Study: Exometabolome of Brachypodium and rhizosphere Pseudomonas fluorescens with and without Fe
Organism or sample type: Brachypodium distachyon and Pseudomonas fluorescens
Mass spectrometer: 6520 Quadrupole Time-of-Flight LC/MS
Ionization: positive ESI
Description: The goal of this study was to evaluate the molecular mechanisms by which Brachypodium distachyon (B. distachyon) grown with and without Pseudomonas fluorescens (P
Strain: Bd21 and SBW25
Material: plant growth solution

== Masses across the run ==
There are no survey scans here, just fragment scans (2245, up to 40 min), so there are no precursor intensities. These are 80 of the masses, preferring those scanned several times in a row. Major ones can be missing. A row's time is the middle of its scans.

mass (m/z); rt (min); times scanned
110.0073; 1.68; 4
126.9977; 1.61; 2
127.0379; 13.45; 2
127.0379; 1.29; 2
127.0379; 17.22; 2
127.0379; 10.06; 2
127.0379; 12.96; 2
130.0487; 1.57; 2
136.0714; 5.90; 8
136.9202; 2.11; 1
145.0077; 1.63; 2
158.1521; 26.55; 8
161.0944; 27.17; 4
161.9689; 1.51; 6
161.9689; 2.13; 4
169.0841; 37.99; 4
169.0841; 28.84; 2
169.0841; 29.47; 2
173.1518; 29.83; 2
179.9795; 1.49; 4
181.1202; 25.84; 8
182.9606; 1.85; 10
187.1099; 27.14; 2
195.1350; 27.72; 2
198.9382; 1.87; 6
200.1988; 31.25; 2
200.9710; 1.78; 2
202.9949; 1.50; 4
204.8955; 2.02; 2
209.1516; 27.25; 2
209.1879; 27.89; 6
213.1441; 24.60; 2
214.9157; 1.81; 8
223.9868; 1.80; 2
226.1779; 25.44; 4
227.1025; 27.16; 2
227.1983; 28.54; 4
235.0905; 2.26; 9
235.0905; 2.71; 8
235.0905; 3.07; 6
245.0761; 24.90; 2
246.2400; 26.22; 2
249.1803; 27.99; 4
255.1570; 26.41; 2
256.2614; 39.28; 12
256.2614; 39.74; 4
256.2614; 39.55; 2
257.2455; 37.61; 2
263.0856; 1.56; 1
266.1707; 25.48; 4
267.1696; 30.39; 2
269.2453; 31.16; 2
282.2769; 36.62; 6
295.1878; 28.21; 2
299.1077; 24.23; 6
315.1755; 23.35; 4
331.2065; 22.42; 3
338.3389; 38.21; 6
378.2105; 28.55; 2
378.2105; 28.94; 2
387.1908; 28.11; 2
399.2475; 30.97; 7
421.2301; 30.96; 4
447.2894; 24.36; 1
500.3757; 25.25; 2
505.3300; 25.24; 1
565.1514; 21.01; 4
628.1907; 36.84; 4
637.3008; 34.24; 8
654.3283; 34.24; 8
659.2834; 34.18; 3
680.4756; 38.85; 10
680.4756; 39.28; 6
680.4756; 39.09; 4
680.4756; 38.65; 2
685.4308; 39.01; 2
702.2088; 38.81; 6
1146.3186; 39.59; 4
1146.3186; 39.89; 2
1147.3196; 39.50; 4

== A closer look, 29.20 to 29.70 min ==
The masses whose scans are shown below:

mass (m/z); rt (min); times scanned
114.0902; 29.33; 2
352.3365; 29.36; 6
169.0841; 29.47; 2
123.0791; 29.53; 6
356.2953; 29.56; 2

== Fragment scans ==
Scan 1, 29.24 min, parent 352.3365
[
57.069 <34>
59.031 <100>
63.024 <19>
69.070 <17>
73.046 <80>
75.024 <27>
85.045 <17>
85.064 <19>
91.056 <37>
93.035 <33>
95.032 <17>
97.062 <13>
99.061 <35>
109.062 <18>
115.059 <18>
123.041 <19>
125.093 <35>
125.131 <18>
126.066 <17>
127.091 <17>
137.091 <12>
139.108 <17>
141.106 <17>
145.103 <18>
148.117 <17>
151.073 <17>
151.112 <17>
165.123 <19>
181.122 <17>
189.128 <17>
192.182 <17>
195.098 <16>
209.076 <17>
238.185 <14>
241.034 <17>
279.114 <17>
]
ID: By mass alone: 125.131 C9H17+, 69.070 C5H9+, 57.069 C4H9+.

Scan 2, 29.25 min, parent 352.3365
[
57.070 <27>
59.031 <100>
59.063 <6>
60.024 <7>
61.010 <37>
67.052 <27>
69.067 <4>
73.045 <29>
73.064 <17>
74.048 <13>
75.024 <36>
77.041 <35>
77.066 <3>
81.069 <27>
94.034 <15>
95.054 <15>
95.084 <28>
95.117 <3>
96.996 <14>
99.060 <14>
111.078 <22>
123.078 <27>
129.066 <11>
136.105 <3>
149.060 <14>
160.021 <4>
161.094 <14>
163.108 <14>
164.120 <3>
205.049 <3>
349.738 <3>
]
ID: By mass alone: 95.084 C7H11+, 81.069 C6H9+, 57.070 C4H9+.

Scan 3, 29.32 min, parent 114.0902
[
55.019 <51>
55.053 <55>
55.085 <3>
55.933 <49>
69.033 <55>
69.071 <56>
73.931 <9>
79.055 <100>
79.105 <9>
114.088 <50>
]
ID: Neutral losses: C2H7N to 69.033. By mass alone: 55.053 C4H7+.

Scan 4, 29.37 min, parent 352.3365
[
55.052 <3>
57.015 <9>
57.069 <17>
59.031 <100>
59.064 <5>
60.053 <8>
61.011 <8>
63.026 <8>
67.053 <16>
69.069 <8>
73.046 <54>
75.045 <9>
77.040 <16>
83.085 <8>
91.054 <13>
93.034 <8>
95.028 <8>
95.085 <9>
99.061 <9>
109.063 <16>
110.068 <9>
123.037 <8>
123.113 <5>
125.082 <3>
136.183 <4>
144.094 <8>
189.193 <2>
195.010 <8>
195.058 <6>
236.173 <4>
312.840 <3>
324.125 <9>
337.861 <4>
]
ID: By mass alone: 95.085 C7H11+, 91.054 C7H7+, 83.085 C6H11+, 69.069 C5H9+, 57.069 C4H9+.

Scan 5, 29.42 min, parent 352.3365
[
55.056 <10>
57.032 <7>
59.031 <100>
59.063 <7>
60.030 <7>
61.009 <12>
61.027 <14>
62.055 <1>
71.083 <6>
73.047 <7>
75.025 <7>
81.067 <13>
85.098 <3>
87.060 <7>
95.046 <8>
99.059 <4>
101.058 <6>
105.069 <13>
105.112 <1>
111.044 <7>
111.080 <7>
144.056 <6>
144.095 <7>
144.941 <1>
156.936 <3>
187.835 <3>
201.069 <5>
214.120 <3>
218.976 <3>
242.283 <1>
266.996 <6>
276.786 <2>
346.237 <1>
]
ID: By mass alone: 111.080 C7H11O+, 111.044 C6H7O2+, 105.069 C8H9+, 61.027 C2H5O2+.

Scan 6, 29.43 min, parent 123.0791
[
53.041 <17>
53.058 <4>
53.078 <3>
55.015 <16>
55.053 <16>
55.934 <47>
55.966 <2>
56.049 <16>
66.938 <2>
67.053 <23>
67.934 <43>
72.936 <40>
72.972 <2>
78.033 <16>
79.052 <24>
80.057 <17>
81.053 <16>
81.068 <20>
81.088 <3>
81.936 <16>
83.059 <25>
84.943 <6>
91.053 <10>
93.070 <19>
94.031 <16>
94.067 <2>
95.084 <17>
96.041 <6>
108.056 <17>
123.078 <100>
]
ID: Neutral losses: CO to 95.084, CH4O to 91.053, C2H2O to 81.068. By mass alone: 95.084 C7H11+, 93.070 C7H9+, 83.059 C4H7N2+, 78.033 C5H4N+, 56.049 C3H6N+, 55.053 C4H7+.

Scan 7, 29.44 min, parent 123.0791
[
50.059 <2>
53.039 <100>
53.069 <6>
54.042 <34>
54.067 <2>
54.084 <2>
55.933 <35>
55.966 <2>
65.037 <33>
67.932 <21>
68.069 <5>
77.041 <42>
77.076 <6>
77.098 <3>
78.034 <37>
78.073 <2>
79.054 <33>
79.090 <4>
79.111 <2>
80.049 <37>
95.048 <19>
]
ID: Ion C8H11O+, likely [M+H]+ of C8H10O; structure open. Some main peaks are unassigned, so the spectrum may be mixed.

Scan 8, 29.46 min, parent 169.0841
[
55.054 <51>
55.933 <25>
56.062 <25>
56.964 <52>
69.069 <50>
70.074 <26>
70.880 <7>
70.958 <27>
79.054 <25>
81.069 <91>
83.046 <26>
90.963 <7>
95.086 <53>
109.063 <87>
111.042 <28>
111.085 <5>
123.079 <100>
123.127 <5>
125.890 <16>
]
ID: The ion is C9H13O3+. Confidence 0.99.
Peak assignments: 123.079: C8H11O+ loss of CH2O2; 95.086: C7H11+ loss of C2H2O3; 81.069: C6H9+ loss of C3H4O3; 79.054: C6H7+ loss of C3H6O3; 69.069: C5H9+ loss of C4H4O3; 55.054: C4H7+ loss of C5H6O3

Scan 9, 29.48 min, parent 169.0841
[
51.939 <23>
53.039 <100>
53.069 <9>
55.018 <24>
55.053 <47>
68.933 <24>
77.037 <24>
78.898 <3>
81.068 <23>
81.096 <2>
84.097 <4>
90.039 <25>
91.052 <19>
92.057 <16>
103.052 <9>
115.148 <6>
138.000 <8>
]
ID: The ion is C9H13O3+. Confidence 0.93.
Peak assignments: 81.068: C6H9+ loss of C3H4O3; 77.037: C6H5+ loss of C3H8O3; 55.018: C3H3O+ loss of C6H10O2; 53.039: C4H5+ loss of C5H8O3
Ranked candidates for C9H12O3 [M+H]+: methyl 1-methyl-7-oxabicyclo[2.2.1]hept-5-ene-2-carboxylate, COC(=O)C1CC2C=CC1(C)O2 (0.09); 2-but-3-enyl-3-methoxy-2H-furan-5-one, C=CCCC1OC(=O)C=C1OC (0.08); 3-but-3-enoxy-2-methyl-2H-furan-5-one, C=CCCOC1=CC(=O)OC1C (0.03); none of these (0.80)

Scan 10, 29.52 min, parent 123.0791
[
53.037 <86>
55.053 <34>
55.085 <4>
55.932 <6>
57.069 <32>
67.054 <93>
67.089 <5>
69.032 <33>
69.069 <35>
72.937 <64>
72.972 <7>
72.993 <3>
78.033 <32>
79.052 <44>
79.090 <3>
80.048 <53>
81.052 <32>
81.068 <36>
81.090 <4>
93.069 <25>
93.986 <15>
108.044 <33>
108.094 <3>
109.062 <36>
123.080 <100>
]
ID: The ion is C8H11O+. Confidence 0.95.
Peak assignments: 123.080: precursor; 93.069: C7H9+ loss of CH2O; 81.068: C6H9+ loss of C2H2O; 69.069: C5H9+ loss of C3H2O; 69.032: C4H5O+ loss of C4H6; 67.054: C5H7+ loss of C3H4O; 57.069: C4H9+ loss of C4H2O; 55.053: C4H7+ loss of C4H4O; 53.037: C4H5+ loss of C4H6O

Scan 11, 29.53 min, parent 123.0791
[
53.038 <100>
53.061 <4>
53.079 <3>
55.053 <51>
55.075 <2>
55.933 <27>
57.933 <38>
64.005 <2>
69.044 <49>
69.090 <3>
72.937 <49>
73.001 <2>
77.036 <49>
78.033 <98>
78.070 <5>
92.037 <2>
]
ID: Ion C8H11O+, likely [M+H]+ of C8H10O; structure open. Some main peaks are unassigned, so the spectrum may be mixed.

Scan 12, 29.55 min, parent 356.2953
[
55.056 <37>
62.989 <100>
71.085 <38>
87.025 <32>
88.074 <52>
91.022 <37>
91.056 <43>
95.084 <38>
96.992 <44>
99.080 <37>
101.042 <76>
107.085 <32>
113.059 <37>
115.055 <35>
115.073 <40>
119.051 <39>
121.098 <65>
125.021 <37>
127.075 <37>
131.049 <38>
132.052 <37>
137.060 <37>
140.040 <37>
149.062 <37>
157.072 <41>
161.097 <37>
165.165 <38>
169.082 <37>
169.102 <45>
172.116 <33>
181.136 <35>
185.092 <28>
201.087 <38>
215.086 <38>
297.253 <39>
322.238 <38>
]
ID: By mass alone: 127.075 C7H11O2+, 107.085 C8H11+, 99.080 C6H11O+, 95.084 C7H11+, 71.085 C5H11+.

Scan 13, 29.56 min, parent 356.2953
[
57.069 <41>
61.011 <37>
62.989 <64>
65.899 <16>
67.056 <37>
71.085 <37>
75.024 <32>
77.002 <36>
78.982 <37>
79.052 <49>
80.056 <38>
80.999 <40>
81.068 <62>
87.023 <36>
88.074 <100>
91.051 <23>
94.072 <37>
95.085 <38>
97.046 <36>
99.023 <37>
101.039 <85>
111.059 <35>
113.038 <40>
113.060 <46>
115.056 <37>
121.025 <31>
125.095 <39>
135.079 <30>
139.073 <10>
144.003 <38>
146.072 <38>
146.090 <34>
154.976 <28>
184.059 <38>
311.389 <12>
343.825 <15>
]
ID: By mass alone: 146.090 C5H12N3O2+, 113.038 C9H5+, 95.085 C7H11+, 88.074 C4H10NO+, 81.068 C6H9+, 71.085 C5H11+, 57.069 C4H9+.

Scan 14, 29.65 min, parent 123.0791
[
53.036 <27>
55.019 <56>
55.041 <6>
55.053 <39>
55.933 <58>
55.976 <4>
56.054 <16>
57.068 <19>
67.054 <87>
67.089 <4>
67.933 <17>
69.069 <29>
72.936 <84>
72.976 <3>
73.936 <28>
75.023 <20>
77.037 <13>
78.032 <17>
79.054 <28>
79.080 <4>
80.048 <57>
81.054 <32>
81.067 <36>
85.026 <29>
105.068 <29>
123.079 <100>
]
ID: The ion is C8H11O+. Some main peaks are unassigned, so the spectrum may be mixed.

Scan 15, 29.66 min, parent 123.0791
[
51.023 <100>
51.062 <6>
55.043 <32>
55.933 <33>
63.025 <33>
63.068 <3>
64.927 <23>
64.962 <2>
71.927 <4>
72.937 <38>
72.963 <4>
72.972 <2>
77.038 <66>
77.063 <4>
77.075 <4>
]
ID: Ion C8H11O+, likely [M+H]+ of C8H10O; structure open. Confidence 0.92.
Peak assignments: 77.038: C6H5+ loss of C2H6O; 51.023: C4H3+ loss of C4H8O
Ranked candidates for C8H10O [M+H]+: 3,4-Xylenol, Cc1ccc(O)cc1C (0.17); 2,6-Xylenol, Cc1cccc(C)c1O (0.06); bicyclo[4.2.0]octa-2,4-dien-3-ol, OC1=CC2CCC2C=C1 (0.04); none of these (0.73)

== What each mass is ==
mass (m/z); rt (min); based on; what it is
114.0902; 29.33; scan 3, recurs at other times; unlabelled (perhaps background, or a peak's tail)
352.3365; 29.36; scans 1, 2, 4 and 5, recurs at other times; unlabelled (perhaps background, or a peak's tail)
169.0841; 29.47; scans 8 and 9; C9H13O3+
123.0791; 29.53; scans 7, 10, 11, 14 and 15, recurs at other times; probably C8H10O [M+H]+ (the spectrum may be mixed) (perhaps background, or a peak's tail)
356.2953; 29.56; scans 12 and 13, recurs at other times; unlabelled (perhaps background, or a peak's tail)